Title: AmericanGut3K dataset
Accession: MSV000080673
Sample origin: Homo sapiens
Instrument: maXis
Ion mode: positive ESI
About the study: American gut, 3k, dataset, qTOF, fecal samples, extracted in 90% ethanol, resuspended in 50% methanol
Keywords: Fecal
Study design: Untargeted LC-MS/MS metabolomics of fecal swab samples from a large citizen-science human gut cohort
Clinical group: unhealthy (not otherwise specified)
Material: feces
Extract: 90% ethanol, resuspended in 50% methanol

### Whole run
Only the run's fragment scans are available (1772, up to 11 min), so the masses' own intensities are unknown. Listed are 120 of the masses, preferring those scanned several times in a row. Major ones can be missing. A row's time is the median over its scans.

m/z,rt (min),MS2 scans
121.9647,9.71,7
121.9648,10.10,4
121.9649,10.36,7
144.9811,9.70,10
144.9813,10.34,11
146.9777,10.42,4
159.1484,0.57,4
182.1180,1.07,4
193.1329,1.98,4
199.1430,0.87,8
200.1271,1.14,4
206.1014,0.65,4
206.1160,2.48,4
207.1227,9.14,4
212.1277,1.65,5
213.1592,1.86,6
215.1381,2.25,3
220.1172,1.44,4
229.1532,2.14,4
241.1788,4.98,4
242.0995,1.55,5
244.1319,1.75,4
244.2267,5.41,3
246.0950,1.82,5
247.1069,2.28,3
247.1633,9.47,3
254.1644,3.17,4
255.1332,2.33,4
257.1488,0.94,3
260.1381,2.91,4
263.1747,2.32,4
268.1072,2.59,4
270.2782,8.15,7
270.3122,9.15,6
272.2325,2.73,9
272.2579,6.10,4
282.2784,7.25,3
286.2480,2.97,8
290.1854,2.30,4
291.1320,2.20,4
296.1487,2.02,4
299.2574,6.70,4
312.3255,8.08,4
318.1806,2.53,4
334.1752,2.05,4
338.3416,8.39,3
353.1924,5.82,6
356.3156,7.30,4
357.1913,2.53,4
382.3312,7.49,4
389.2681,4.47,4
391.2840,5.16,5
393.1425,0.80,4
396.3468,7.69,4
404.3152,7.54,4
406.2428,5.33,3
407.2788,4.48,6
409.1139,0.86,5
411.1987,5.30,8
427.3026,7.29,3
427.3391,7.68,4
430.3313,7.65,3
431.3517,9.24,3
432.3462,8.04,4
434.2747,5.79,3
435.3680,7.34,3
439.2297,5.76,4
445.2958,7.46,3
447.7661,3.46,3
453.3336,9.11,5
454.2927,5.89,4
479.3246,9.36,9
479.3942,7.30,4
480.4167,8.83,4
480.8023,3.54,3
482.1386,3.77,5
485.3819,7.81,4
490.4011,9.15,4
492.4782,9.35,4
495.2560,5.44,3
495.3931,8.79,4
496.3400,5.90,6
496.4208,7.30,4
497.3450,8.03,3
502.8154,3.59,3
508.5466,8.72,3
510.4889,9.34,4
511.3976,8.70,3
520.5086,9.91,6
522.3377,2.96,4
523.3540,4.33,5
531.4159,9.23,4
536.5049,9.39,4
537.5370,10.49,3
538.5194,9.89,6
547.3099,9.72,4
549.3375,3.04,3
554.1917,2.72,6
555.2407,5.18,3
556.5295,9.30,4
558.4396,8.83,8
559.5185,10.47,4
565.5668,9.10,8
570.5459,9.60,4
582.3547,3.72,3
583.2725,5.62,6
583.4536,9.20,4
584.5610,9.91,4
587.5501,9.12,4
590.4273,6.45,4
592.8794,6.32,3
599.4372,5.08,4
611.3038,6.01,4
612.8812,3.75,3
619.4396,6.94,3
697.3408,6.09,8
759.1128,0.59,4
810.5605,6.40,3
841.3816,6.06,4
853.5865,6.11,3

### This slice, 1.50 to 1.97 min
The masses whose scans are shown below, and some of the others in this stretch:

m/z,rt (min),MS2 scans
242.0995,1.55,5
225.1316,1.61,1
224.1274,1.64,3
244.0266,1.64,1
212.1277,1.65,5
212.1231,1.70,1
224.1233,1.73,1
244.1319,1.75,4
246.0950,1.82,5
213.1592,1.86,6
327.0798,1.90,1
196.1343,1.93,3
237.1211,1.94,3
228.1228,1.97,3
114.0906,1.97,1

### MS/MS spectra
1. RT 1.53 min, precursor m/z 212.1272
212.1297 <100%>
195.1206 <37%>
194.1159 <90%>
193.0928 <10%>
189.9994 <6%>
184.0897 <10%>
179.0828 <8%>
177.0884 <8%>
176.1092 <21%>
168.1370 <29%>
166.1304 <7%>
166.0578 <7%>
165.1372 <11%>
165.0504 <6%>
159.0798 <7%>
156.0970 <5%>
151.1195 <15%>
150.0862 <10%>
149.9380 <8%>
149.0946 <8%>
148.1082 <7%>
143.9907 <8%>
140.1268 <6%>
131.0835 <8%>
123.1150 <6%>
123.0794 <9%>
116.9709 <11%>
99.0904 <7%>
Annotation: Losses from the precursor: H2O to 194.1159, CO2 to 168.1370.

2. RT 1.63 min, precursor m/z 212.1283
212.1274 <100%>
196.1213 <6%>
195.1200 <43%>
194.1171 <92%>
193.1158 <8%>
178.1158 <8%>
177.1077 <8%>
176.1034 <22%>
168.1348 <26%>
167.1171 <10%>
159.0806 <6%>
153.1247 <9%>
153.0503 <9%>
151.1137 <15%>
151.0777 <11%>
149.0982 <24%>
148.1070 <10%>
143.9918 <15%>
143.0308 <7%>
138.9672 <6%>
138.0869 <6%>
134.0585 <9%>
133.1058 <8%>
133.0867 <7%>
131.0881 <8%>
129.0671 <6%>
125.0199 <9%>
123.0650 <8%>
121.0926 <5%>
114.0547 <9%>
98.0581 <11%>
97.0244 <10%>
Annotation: Ion formula C11H18NO3+; adduct and structure open.

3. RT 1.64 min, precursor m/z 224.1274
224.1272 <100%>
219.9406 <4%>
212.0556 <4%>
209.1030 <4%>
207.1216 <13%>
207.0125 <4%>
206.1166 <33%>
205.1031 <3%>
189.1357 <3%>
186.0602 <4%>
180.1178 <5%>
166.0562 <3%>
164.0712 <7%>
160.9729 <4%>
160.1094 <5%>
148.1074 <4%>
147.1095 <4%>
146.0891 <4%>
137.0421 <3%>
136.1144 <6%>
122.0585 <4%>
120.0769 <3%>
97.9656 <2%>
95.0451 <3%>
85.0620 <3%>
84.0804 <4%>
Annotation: Ion formula C12H18NO3+; adduct and structure open.

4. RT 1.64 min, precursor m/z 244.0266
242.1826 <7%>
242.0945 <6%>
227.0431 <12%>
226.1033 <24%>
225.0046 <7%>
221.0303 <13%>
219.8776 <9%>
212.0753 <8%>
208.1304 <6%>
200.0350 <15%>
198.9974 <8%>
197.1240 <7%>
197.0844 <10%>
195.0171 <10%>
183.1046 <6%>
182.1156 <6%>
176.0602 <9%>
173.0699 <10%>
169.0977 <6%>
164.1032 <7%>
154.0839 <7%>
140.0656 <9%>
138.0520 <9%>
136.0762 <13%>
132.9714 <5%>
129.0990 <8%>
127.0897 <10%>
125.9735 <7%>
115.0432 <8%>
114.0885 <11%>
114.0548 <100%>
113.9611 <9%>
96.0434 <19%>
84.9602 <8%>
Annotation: Losses from the precursor: CO2 to 200.0350. Fragments with one fitting formula: 114.0548 C5H8NO2+.

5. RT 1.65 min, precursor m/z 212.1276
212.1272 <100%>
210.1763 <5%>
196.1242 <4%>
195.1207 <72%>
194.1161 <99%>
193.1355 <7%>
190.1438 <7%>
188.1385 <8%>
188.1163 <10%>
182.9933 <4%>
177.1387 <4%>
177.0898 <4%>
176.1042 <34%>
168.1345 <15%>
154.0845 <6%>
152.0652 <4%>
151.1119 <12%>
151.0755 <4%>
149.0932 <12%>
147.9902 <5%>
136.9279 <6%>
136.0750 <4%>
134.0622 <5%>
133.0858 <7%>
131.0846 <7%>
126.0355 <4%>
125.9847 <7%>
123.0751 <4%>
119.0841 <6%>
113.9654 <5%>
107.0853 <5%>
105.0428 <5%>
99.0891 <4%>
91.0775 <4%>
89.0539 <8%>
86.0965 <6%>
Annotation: C11H18NO3+; most likely C11H17NO3 as [M+H]+. No structure assigned.

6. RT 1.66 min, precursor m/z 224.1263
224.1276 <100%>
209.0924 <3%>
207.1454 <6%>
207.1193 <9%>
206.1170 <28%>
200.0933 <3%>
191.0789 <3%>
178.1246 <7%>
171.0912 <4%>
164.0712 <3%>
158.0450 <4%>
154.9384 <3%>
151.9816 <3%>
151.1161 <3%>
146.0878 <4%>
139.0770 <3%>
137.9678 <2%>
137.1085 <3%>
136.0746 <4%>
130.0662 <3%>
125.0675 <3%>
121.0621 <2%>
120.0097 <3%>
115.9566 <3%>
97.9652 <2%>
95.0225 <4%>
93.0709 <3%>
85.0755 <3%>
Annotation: Fragments with one fitting formula: 85.0755 C4H9N2+.

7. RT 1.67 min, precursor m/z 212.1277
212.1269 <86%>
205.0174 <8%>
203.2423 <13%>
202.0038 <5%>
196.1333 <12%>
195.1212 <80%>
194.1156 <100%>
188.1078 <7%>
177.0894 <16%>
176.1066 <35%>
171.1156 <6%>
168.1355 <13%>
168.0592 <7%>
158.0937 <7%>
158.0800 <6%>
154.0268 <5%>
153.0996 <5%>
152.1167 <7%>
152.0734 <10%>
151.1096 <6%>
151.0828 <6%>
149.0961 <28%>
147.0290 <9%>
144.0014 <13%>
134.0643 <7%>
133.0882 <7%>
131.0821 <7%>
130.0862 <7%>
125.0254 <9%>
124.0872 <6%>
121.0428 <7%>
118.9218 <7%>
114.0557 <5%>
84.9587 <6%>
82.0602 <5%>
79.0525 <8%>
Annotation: Ion formula C11H18NO3+; adduct and structure open.

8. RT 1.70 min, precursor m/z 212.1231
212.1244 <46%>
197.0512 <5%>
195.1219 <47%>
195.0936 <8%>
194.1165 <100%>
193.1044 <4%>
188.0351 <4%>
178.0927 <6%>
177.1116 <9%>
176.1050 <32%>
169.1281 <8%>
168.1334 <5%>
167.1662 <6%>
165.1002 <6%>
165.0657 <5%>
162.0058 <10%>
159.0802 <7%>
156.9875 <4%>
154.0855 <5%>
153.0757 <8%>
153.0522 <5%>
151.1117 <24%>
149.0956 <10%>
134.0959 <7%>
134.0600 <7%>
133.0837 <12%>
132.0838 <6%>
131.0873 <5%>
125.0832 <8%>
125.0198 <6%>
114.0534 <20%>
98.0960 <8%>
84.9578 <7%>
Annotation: Fragments with one fitting formula: 134.0959 C9H12N+, 98.0960 C6H12N+.

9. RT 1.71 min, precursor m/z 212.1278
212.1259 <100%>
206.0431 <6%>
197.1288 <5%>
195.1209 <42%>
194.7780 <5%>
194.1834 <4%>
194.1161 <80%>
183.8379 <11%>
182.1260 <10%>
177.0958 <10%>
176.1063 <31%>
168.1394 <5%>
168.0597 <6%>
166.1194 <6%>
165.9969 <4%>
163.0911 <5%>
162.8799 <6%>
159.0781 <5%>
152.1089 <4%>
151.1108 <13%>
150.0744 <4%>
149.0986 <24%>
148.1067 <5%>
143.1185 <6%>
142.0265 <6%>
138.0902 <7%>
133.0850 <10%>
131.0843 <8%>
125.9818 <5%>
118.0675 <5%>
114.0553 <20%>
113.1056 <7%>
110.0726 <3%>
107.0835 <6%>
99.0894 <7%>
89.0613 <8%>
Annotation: Ion formula C11H18NO3+; adduct and structure open. (p = 0.99).
Assigned peaks: 131.0843 C10H11+ | 138.0902 C8H12NO+ loss of C3H6O2 | 151.1108 C10H15O+ loss of CH3NO2 | 176.1063 C11H14NO+ loss of 2 H2O | 194.1161 C11H16NO2+ loss of H2O | 212.1259 C11H18NO3+ (precursor)

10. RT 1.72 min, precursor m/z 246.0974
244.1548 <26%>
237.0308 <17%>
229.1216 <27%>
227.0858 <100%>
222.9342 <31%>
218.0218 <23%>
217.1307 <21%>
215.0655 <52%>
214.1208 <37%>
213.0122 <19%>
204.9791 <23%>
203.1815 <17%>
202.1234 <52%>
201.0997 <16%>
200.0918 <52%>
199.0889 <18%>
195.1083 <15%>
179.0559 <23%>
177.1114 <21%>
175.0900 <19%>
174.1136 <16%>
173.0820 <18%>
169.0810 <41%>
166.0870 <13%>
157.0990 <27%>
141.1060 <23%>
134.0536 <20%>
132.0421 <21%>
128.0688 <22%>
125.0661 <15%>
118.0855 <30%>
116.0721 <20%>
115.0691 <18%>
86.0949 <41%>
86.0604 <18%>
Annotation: Losses from the precursor: CH2O2 to 200.0918. Fragments with one fitting formula: 118.0855 C5H12NO2+.

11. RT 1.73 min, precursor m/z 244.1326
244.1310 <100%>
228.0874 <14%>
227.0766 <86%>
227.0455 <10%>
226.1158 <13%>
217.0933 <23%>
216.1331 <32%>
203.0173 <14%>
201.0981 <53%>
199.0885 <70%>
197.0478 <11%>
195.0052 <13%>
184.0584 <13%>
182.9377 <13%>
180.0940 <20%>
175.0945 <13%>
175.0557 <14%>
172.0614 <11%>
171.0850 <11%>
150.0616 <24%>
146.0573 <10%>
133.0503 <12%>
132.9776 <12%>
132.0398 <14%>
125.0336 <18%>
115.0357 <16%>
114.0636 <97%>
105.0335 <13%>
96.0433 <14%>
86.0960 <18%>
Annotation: Best ion formula, uncertain: C15H18NO2+. Some main peaks are unassigned, so the spectrum may be mixed.

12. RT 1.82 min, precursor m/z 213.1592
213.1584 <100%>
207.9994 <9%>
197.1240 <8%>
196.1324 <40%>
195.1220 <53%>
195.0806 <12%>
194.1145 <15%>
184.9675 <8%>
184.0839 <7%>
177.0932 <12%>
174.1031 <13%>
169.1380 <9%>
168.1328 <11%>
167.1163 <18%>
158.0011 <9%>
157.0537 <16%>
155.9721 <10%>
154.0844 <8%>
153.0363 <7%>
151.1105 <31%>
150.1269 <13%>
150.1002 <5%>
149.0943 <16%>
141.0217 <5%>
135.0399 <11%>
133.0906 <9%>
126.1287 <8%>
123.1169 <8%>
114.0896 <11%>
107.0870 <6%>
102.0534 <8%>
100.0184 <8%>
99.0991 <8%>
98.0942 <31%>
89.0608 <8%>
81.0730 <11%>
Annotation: Best ion formula, uncertain: C11H21N2O2+.

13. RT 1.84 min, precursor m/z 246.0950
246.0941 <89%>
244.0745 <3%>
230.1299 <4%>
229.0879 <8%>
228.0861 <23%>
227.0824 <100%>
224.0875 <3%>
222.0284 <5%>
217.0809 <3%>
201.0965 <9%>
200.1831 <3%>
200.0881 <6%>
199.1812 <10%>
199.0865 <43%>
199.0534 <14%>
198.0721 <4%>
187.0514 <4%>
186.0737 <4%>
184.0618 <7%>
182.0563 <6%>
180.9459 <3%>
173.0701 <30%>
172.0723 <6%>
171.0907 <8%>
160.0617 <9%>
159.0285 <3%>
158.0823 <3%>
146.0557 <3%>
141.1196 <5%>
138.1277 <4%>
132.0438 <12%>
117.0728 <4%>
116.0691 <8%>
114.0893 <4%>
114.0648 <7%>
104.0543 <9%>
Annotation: Fragments with one fitting formula: 116.0691 C5H10NO2+, 114.0648 C4H8N3O+.

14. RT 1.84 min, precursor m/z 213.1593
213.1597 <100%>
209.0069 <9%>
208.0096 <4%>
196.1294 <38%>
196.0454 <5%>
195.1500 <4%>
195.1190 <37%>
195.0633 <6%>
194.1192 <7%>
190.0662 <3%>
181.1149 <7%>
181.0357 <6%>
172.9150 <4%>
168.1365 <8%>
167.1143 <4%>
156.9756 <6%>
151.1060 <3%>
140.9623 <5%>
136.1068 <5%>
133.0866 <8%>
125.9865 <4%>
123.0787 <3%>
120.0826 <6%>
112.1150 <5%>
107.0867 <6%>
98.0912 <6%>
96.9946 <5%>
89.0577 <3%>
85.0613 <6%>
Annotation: Best ion formula, uncertain: C11H21N2O2+.

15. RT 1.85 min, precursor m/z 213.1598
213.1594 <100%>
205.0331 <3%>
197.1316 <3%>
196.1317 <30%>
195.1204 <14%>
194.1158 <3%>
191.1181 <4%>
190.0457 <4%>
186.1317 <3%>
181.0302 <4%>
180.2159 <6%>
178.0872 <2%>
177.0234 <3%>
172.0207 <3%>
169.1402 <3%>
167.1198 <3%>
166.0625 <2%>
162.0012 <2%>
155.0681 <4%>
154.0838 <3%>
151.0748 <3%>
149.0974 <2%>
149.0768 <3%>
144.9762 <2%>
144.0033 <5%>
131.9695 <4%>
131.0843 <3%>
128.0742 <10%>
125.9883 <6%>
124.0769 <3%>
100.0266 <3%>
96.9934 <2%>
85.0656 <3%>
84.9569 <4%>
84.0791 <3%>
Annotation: Ion formula C11H21N2O2+; adduct and structure open.

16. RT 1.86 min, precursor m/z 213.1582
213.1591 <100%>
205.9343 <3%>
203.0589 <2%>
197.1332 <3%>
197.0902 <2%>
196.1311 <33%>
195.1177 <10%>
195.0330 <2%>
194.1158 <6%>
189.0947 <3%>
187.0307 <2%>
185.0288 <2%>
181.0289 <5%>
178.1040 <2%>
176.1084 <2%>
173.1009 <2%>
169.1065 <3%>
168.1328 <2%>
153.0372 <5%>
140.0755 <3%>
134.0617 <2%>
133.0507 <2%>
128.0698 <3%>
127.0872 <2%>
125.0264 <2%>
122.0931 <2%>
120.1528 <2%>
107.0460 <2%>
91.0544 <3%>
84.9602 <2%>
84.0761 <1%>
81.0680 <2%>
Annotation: Best ion formula, uncertain: C11H21N2O2+. This scan alone may not settle the call. (p = 0.89).
Assigned peaks: 91.0544 C7H7+ | 128.0698 C6H10NO2+ loss of C5H11N | 196.1311 C11H18NO2+ loss of NH3 | 213.1591 C11H21N2O2+ (precursor)

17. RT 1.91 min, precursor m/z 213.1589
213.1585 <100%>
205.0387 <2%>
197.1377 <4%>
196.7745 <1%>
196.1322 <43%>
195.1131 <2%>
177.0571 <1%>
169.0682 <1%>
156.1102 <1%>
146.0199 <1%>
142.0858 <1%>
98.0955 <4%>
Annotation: Best ion formula, uncertain: C11H21N2O2+. This scan alone may not settle the call. (p = 0.89).
Assigned peaks: 98.0955 C6H12N+ loss of C5H9NO2 | 196.1322 C11H18NO2+ loss of NH3 | 213.1585 C11H21N2O2+ (precursor)

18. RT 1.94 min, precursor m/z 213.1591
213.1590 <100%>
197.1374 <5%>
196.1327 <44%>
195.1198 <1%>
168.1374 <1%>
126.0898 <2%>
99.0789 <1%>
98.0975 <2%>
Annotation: C11H21N2O2+; most likely C11H20N2O2 as [M+H]+. No structure assigned. (p = 0.77).
Assigned peaks: 126.0898 C7H12NO+ loss of C4H9NO | 196.1327 C11H18NO2+ loss of NH3 | 213.1590 C11H21N2O2+ (precursor)

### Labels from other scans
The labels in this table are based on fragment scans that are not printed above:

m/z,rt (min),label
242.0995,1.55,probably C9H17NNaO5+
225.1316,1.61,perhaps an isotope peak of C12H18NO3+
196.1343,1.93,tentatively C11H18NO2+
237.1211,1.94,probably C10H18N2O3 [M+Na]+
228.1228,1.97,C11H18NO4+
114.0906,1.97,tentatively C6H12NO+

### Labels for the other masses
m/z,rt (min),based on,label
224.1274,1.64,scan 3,probably C12H18NO3+
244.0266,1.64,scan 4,not assigned
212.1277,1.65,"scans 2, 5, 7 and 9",probably C11H17NO3 [M+H]+
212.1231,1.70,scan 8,not assigned
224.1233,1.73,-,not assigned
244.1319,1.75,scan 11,tentatively C15H18NO2+ (the spectrum may be mixed)
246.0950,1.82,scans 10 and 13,not assigned
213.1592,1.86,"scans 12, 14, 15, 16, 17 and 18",probably C11H20N2O2 [M+H]+
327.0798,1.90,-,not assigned